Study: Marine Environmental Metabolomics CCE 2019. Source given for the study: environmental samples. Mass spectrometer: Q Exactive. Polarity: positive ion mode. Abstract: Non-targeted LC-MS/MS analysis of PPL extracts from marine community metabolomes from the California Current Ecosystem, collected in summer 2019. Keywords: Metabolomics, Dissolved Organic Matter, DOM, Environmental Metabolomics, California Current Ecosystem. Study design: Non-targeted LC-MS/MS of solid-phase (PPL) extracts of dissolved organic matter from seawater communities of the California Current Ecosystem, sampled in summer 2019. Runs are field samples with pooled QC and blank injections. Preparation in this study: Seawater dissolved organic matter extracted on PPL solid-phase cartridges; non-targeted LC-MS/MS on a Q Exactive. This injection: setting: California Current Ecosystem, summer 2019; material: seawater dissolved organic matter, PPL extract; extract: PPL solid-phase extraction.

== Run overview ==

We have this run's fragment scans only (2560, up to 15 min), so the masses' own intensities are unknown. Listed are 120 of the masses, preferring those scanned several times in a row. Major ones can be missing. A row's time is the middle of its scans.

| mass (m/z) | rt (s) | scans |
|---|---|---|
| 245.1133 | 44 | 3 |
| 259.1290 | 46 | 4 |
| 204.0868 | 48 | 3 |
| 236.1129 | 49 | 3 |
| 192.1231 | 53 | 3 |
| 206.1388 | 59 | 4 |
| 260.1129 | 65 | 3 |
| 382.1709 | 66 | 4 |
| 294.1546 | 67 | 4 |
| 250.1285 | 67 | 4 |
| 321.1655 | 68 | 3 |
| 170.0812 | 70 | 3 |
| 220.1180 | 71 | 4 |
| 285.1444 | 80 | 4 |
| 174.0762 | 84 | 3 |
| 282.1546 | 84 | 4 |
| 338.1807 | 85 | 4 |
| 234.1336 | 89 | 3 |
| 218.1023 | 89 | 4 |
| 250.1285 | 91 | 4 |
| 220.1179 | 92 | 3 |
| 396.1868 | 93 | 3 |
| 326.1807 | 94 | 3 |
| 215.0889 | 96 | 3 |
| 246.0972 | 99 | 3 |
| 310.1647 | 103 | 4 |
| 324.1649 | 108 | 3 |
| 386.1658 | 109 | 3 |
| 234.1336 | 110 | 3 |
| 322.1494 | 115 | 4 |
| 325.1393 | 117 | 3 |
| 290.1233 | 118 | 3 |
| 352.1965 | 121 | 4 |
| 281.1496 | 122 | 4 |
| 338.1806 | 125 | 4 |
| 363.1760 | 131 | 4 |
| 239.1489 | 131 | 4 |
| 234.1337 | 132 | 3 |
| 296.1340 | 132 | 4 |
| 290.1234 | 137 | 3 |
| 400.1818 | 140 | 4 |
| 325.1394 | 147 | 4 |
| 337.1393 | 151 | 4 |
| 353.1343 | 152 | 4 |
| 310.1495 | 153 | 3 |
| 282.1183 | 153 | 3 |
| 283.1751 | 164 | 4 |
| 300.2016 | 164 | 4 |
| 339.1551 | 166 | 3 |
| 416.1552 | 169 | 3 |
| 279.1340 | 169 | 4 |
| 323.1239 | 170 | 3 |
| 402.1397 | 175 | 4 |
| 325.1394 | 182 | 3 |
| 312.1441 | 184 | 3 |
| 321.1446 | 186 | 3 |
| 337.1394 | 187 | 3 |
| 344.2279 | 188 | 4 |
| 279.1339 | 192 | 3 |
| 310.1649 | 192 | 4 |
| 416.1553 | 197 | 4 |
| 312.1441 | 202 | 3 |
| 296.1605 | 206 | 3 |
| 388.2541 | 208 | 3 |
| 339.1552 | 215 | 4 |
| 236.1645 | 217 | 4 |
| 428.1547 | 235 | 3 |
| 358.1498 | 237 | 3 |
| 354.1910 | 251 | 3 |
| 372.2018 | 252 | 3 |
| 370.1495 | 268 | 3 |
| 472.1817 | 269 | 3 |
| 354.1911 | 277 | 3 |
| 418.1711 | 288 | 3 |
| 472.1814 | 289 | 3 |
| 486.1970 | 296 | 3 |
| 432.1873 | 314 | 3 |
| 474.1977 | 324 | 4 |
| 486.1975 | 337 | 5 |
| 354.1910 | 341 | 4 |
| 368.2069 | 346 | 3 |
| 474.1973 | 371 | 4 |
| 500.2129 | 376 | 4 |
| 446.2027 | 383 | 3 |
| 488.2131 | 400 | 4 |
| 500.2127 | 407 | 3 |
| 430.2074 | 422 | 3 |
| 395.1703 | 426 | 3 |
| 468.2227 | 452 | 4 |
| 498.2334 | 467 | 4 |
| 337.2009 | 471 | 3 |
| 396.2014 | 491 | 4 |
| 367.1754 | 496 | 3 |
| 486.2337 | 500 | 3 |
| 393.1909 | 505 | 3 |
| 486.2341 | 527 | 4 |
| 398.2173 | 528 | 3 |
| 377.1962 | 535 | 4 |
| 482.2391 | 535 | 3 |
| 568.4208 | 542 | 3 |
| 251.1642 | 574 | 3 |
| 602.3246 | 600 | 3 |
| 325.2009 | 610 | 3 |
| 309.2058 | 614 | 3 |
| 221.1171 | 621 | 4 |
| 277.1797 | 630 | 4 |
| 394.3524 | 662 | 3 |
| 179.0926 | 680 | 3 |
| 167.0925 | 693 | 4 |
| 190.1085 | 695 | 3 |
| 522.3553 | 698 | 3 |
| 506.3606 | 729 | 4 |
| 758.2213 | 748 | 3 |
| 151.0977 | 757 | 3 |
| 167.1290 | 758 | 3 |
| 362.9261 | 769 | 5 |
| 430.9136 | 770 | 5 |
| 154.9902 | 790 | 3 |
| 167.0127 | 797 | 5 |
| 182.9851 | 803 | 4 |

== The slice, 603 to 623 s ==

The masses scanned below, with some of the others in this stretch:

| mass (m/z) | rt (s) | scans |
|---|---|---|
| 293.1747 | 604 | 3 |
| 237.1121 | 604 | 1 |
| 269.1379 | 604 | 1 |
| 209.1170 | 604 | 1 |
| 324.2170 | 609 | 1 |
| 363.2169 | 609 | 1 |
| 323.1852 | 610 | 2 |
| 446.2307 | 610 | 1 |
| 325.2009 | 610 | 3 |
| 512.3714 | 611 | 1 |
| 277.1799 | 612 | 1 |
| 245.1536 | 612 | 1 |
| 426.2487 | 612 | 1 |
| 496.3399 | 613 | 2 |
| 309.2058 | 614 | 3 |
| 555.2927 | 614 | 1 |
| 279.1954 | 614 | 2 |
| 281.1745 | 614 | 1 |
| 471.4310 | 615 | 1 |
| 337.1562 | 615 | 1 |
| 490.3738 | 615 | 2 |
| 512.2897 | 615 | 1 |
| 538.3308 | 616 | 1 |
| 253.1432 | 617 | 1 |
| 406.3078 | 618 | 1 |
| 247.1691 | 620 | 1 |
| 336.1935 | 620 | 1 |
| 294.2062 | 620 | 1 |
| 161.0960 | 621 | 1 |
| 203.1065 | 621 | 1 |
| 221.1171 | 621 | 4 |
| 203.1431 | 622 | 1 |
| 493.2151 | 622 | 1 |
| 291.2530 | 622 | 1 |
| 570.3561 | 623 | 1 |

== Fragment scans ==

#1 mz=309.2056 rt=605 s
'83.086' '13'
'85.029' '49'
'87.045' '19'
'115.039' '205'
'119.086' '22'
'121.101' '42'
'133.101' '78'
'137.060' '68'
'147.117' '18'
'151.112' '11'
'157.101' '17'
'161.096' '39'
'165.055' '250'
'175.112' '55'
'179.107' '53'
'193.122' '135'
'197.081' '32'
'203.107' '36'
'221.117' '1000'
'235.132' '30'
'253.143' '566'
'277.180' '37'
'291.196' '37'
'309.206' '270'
The ion is C18H29O4+. (p = 0.99).
Fragment ions: 85.029 C4H5O2+; 115.039 C5H7O3+; 121.101 C9H13+; 133.101 C10H13+; 137.060 C8H9O2+; 165.055 C9H9O3+; 175.112 C12H15O+; 179.107 C11H15O2+; 193.122 C12H17O2+; 221.117 C13H17O3+ loss of C5H12O; 253.143 C14H21O4+ loss of C4H8; 309.206 precursor

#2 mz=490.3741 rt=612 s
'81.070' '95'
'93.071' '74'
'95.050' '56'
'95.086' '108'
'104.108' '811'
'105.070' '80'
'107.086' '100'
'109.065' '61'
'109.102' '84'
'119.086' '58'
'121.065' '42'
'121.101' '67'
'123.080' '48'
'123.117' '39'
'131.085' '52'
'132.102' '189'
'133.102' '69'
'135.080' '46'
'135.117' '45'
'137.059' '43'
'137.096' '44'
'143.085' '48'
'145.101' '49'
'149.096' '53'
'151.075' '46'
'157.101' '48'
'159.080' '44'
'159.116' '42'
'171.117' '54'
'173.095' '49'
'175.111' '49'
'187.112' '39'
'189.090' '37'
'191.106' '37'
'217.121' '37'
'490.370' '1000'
Tentative formulas, best first: C26H52NO7+ 0.65. Under C26H52NO7+: assigned product ions: 187.112 C13H15O+, 171.117 C13H15+, 159.080 C11H11O+, 157.101 C12H13+, 151.075 C9H11O2+, 149.096 C10H13O+, 143.085 C11H11+, 137.096 C9H13O+, 135.117 C10H15+, 135.080 C9H11O+, 133.102 C10H13+, 131.085 C10H11+, 123.117 C9H15+, 123.080 C8H11O+, 121.101 C9H13+, 121.065 C8H9O+, 119.086 C9H11+, 109.102 C8H13+, 109.065 C7H9O+, 107.086 C8H11+, 105.070 C8H9+, 95.086 C7H11+, 95.050 C6H7O+, 93.071 C7H9+, 81.070 C6H9+.

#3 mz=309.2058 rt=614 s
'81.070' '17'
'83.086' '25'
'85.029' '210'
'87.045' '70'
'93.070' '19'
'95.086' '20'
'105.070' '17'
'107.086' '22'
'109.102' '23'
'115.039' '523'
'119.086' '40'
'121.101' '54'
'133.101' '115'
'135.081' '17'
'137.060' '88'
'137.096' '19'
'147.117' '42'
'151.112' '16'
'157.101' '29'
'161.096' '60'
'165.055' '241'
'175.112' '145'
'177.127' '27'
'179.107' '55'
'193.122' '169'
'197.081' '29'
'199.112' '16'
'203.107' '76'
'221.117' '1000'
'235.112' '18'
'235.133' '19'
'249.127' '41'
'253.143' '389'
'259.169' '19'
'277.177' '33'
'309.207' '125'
C18H29O4+; most likely C18H28O4 as [M+H]+. No structure assigned. (p = 0.87).
Fragment ions: 85.029 C4H5O2+; 87.045 C4H7O2+; 115.039 C5H7O3+; 119.086 C9H11+; 121.101 C9H13+; 133.101 C10H13+; 137.060 C8H9O2+; 147.117 C11H15+; 161.096 C11H13O+; 165.055 C9H9O3+; 175.112 C12H15O+; 179.107 C11H15O2+; 193.122 C12H17O2+; 221.117 C13H17O3+ loss of C5H12O; 253.143 C14H21O4+ loss of C4H8; 309.207 precursor

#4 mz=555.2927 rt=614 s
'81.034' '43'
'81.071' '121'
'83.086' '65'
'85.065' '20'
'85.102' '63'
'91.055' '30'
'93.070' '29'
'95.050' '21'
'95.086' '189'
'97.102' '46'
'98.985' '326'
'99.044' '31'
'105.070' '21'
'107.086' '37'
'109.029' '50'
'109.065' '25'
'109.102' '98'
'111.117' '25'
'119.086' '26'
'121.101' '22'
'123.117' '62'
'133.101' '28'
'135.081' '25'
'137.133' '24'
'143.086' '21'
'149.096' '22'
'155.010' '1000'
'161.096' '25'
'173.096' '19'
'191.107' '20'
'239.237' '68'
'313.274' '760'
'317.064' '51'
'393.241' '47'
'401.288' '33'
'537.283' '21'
Probably LPI 16:0, C25H49O12P, as [M+H-H2O]+. (p = 0.81).
Fragment ions: 81.034 C5H5O+; 81.071 C6H9+; 83.086 C6H11+; 85.102 C6H13+; 95.086 C7H11+; 97.102 C7H13+; 98.985 H4O4P+; 109.029 C6H5O2+; 109.102 C8H13+; 123.117 C9H15+; 155.010 C3H8O5P+; 239.237 C16H31O+; 313.274 C19H37O3+; 317.064 C9H18O10P+; 393.241 C19H38O6P+

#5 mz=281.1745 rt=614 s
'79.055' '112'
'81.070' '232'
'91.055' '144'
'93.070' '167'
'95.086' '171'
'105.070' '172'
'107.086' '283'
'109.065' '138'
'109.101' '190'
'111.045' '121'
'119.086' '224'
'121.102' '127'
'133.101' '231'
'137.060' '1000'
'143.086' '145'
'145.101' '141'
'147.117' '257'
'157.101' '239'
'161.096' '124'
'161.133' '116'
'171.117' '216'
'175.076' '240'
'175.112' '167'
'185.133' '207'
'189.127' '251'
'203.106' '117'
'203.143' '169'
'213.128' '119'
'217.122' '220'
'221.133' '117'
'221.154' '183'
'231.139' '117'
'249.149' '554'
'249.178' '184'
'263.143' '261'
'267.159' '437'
C16H25O4+; most likely C16H24O4 as [M+H]+. No structure assigned. (p = 0.82).
Fragment ions: 79.055 C6H7+; 81.070 C6H9+; 91.055 C7H7+; 93.070 C7H9+; 95.086 C7H11+; 105.070 C8H9+; 107.086 C8H11+; 109.065 C7H9O+; 109.101 C8H13+; 111.045 C6H7O2+; 119.086 C9H11+; 121.102 C9H13+; 133.101 C10H13+; 137.060 C8H9O2+; 143.086 C11H11+; 145.101 C11H13+; 147.117 C11H15+; 161.096 C11H13O+; 161.133 C12H17+; 171.117 C13H15+; 175.112 C12H15O+; 185.133 C14H17+; 189.127 C13H17O+ loss of C3H8O3; 203.143 C14H19O+ loss of C2H6O3; 213.128 C15H17O+; 217.122 C14H17O2+; 221.154 C14H21O2+ loss of C2H4O2; 231.139 C15H19O2+; 249.149 C15H21O3+ loss of CH4O; 267.159 C15H23O4+ loss of CH2

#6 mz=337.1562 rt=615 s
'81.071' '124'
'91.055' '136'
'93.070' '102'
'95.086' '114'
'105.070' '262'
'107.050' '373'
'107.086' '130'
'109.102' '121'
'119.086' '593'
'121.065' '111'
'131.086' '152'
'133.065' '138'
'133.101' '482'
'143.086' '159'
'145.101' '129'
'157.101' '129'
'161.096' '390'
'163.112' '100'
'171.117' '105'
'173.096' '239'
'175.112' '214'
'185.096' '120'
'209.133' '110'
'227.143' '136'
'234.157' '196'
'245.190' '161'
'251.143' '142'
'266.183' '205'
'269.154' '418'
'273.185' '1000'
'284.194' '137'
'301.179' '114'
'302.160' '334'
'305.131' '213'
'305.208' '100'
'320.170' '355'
Mass differences fit CH4O to 305.131, HCl to 301.179. Fragments with one fitting formula: 171.117 C13H15+, 157.101 C12H13+, 145.101 C11H13+, 143.086 C11H11+, 133.101 C10H13+, 131.086 C10H11+, 121.065 C8H9O+, 119.086 C9H11+, 109.102 C8H13+, 107.086 C8H11+, 107.050 C7H7O+, 105.070 C8H9+, 95.086 C7H11+, 93.070 C7H9+, 91.055 C7H7+, 81.071 C6H9+. Tentative formulas, best first: C18H26O4P+ 0.14.

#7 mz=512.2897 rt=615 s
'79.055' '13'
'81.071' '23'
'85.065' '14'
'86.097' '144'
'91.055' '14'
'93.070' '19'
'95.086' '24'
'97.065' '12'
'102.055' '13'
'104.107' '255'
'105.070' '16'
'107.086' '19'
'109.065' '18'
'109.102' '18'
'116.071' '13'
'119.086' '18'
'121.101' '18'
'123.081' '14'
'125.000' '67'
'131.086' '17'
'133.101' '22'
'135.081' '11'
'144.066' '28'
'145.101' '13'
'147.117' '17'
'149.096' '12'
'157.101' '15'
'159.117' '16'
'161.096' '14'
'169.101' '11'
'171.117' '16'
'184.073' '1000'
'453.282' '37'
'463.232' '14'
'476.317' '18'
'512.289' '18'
Fragments with one fitting formula: 104.107 C5H14NO+, 86.097 C5H12N+. Possible markers: 104.107 (choline).

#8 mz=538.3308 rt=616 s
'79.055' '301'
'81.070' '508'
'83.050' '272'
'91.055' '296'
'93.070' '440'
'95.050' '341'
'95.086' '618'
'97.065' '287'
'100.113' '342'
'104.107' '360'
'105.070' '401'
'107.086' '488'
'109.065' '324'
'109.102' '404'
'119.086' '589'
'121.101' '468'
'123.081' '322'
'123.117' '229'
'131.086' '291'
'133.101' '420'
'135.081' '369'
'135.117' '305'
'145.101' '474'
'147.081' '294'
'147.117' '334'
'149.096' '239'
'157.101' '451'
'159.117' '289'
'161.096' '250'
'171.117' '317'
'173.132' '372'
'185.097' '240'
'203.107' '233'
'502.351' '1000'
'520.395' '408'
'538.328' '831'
Fragments with one fitting formula: 171.117 C13H15+, 159.117 C12H15+, 157.101 C12H13+, 149.096 C10H13O+, 147.117 C11H15+, 145.101 C11H13+, 135.117 C10H15+, 135.081 C9H11O+, 133.101 C10H13+, 131.086 C10H11+, 123.117 C9H15+, 123.081 C8H11O+, 121.101 C9H13+, 119.086 C9H11+, 109.102 C8H13+, 109.065 C7H9O+, 107.086 C8H11+, 105.070 C8H9+, 104.107 C5H14NO+, 100.113 C6H14N+, 97.065 C6H9O+, 95.086 C7H11+, 95.050 C6H7O+, 93.070 C7H9+, 91.055 C7H7+, 83.050 C5H7O+, 81.070 C6H9+, 79.055 C6H7+. Possible markers: 104.107 (choline), 91.055 (benzyl or tropylium).

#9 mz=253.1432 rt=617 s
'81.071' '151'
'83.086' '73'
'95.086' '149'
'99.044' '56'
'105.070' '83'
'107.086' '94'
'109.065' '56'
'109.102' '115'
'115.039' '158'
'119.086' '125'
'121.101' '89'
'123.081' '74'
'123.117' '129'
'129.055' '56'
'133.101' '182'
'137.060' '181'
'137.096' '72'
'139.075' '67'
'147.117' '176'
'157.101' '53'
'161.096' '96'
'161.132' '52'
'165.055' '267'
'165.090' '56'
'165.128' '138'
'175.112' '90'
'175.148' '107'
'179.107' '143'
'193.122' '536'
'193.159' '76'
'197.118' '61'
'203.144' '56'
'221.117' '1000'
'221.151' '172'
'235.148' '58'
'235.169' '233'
The ion is C14H21O4+. (p = 0.99).
Fragment ions: 81.071 C6H9+; 83.086 C6H11+; 95.086 C7H11+; 99.044 C5H7O2+; 105.070 C8H9+; 107.086 C8H11+; 109.065 C7H9O+; 109.102 C8H13+; 115.039 C5H7O3+; 119.086 C9H11+; 121.101 C9H13+; 123.081 C8H11O+; 123.117 C9H15+; 129.055 C6H9O3+; 133.101 C10H13+; 137.060 C8H9O2+; 137.096 C9H13O+; 139.075 C8H11O2+; 147.117 C11H15+; 157.101 C12H13+; 161.096 C11H13O+ loss of C3H8O3; 161.132 C12H17+ loss of C2H4O4; 165.055 C9H9O3+ loss of C5H12O; 165.128 C11H17O+ loss of C3H4O3; 175.112 C12H15O+ loss of C2H6O3; 175.148 C13H19+ loss of CH2O4; 179.107 C11H15O2+ loss of C3H6O2; 193.122 C12H17O2+ loss of C2H4O2; 197.118 C11H17O3+ loss of C3H4O; 221.117 C13H17O3+ loss of CH4O

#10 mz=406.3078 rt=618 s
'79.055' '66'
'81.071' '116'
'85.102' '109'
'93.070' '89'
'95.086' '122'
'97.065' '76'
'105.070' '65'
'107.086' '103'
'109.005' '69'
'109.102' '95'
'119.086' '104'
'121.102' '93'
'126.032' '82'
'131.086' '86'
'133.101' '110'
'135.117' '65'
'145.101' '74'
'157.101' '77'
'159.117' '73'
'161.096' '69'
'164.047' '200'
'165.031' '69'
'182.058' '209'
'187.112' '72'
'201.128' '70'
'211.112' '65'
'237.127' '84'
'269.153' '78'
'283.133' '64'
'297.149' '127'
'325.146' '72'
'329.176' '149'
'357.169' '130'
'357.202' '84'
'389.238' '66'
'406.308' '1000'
Ion formula probably C21H45NO4P+. Another ion of the same compound would help confirm this. (p = 0.71).
Fragment ions: 79.055 C6H7+; 81.071 C6H9+; 85.102 C6H13+; 93.070 C7H9+; 95.086 C7H11+; 97.065 C6H9O+; 105.070 C8H9+; 107.086 C8H11+; 109.005 C2H6O3P+; 109.102 C8H13+; 119.086 C9H11+; 121.102 C9H13+; 126.032 C2H9NO3P+; 131.086 C10H11+; 133.101 C10H13+; 135.117 C10H15+; 145.101 C11H13+; 157.101 C12H13+; 159.117 C12H15+; 161.096 C11H13O+; 164.047 C5H11NO3P+; 165.031 C5H10O4P+; 182.058 C5H13NO4P+; 187.112 C13H15O+; 201.128 C14H17O+; 237.127 C10H22O4P+; 406.308 precursor

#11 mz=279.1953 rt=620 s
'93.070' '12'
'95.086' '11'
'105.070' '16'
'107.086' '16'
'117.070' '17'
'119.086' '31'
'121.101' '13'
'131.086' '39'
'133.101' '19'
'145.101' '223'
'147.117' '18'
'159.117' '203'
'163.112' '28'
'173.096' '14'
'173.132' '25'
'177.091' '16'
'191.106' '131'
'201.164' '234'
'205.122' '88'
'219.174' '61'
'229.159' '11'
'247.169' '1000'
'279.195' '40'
The ion is C17H27O3+. (p = 1.00).
Fragment ions: 145.101 C11H13+; 159.117 C12H15+; 191.106 C12H15O2+ loss of C5H12O; 201.164 C15H21+ loss of C2H6O3; 205.122 C13H17O2+ loss of C4H10O; 219.174 C15H23O+ loss of C2H4O2; 247.169 C16H23O2+ loss of CH4O; 279.195 precursor

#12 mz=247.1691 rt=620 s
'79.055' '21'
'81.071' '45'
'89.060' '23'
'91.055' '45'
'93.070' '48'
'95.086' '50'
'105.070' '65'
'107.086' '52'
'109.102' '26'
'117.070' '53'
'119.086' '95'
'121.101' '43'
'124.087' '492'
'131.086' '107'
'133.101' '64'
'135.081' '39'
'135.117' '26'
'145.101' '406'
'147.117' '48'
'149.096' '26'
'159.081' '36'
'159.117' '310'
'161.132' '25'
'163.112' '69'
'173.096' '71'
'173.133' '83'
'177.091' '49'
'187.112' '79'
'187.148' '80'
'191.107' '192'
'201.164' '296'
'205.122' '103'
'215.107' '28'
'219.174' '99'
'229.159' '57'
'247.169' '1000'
The ion is C16H23O2+. (p = 1.00).
Fragment ions: 79.055 C6H7+; 81.071 C6H9+; 91.055 C7H7+; 93.070 C7H9+; 95.086 C7H11+; 105.070 C8H9+; 107.086 C8H11+; 109.102 C8H13+; 117.070 C9H9+; 119.086 C9H11+; 121.101 C9H13+; 131.086 C10H11+; 133.101 C10H13+; 135.081 C9H11O+; 135.117 C10H15+; 145.101 C11H13+; 147.117 C11H15+; 149.096 C10H13O+ loss of C6H10O; 159.081 C11H11O+ loss of C5H12O; 159.117 C12H15+ loss of C4H8O2; 161.132 C12H17+ loss of C4H6O2; 163.112 C11H15O+ loss of C5H8O; 173.096 C12H13O+ loss of C4H10O; 173.133 C13H17+ loss of C3H6O2; 177.091 C11H13O2+ loss of C5H10; 187.112 C13H15O+ loss of C3H8O; 187.148 C14H19+ loss of C2H4O2; 191.107 C12H15O2+ loss of C4H8; 201.164 C15H21+ loss of CH2O2; 205.122 C13H17O2+ loss of C3H6; 219.174 C15H23O+ loss of CO; 229.159 C16H21O+ loss of H2O; 247.169 precursor

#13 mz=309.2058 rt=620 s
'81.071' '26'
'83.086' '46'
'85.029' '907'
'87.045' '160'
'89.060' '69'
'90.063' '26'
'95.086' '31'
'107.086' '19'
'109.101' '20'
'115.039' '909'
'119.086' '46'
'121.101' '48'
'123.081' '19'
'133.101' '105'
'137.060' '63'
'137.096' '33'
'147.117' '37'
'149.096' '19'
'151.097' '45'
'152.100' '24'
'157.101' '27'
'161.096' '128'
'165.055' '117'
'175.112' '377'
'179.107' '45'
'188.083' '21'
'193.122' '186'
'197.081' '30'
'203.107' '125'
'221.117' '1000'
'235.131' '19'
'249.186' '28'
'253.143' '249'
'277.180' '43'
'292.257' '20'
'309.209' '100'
C18H29O4+; most likely C18H28O4 as [M+H]+. No structure assigned. (p = 0.83).
Fragment ions: 83.086 C6H11+; 85.029 C4H5O2+; 87.045 C4H7O2+; 115.039 C5H7O3+; 119.086 C9H11+; 121.101 C9H13+; 133.101 C10H13+; 137.060 C8H9O2+; 151.097 C6H15O4+; 161.096 C11H13O+; 165.055 C9H9O3+; 175.112 C12H15O+; 179.107 C11H15O2+; 193.122 C12H17O2+; 221.117 C13H17O3+ loss of C5H12O; 253.143 C14H21O4+ loss of C4H8; 277.180 C17H25O3+ loss of CH4O; 309.209 precursor

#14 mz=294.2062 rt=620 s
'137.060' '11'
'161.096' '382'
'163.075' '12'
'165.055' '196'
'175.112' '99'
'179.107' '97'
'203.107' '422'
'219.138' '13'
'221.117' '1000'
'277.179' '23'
The ion is C17H28NO3+. (p = 1.00). Class: Benzene and substituted derivatives.
Fragment ions: 161.096 C11H13O+; 165.055 C9H9O3+; 175.112 C12H15O+; 179.107 C11H15O2+; 221.117 C13H17O3+ loss of C4H11N

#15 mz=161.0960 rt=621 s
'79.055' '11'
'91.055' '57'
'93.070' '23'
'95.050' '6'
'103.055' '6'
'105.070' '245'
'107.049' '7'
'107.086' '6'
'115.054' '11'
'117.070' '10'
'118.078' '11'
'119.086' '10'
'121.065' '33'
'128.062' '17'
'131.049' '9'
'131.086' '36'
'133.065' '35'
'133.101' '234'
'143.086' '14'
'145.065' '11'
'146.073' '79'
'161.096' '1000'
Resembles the [M+H]+ spectrum of 4-Phenyl-3-buten-2-one (CC(=O)C=Cc1ccccc1, m/z 147.0804); the precursor differs by +CH2. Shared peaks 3, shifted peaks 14. Formula C11H12O, [M+H]+. Probably one more CH2 (methylated form or homolog); the site is not known. The scaffold is a hypothesis.
Fragment ions: 79.055 C6H7+ loss of C5H6O; 91.055 C7H7+ loss of C4H6O; 93.070 C7H9+ loss of C4H4O; 95.050 C6H7O+ loss of C5H6; 103.055 C8H7+ loss of C3H6O; 105.070 C8H9+ loss of C3H4O; 107.049 C7H7O+ loss of C4H6; 107.086 C8H11+ loss of C3H2O; 115.054 C9H7+ loss of C2H6O; 117.070 C9H9+ loss of C2H4O; 119.086 C9H11+ loss of C2H2O; 121.065 C8H9O+ loss of C3H4; 131.049 C9H7O+ loss of C2H6; 131.086 C10H11+ loss of CH2O; 133.101 C10H13+ loss of CO; 143.086 C11H11+ loss of H2O; 145.065 C10H9O+ loss of CH4; 146.073 C10H10O+•; 161.096 precursor

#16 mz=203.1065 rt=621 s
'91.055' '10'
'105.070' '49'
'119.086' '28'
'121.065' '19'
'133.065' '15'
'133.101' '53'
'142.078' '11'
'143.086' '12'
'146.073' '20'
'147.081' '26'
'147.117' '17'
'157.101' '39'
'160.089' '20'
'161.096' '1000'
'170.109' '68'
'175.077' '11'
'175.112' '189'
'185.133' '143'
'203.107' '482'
The ion is C13H15O2+. (p = 1.00).
Fragment ions: 105.070 C8H9+ loss of C5H6O2; 133.101 C10H13+ loss of C3H2O2; 161.096 C11H13O+ loss of C2H2O; 175.112 C12H15O+ loss of CO; 203.107 precursor

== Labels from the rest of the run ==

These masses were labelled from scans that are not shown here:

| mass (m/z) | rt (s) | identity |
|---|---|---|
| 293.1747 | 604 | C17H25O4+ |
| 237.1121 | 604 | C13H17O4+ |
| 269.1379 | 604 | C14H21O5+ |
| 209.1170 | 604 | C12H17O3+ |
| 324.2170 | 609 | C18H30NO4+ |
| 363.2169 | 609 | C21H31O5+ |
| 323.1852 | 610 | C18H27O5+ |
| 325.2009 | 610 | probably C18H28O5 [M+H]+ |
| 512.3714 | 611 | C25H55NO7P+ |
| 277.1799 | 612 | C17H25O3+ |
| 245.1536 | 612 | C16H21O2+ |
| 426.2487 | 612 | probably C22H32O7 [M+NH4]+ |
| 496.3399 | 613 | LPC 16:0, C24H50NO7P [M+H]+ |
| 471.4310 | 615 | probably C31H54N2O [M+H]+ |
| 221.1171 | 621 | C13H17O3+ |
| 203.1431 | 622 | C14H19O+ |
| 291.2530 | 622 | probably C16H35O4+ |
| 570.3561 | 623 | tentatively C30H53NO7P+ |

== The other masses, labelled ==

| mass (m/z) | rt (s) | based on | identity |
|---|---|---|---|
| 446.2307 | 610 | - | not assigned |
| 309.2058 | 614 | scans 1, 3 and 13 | probably C18H28O4 [M+H]+ |
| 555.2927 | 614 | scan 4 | likely LPI 16:0, C25H49O12P [M+H-H2O]+ |
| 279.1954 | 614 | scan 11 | C17H27O3+ |
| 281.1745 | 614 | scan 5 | probably C16H24O4 [M+H]+ |
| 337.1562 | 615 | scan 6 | not assigned |
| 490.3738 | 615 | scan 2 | not assigned |
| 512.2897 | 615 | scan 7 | not assigned |
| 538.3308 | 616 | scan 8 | not assigned |
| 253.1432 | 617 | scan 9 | C14H21O4+ |
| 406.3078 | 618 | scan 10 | tentatively C21H45NO4P+ |
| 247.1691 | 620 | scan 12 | C16H23O2+ |
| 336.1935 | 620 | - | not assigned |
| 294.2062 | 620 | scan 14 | C17H28NO3+ |
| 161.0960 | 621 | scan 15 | probably C11H12O [M+H]+ |
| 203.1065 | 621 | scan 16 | C13H15O2+ |
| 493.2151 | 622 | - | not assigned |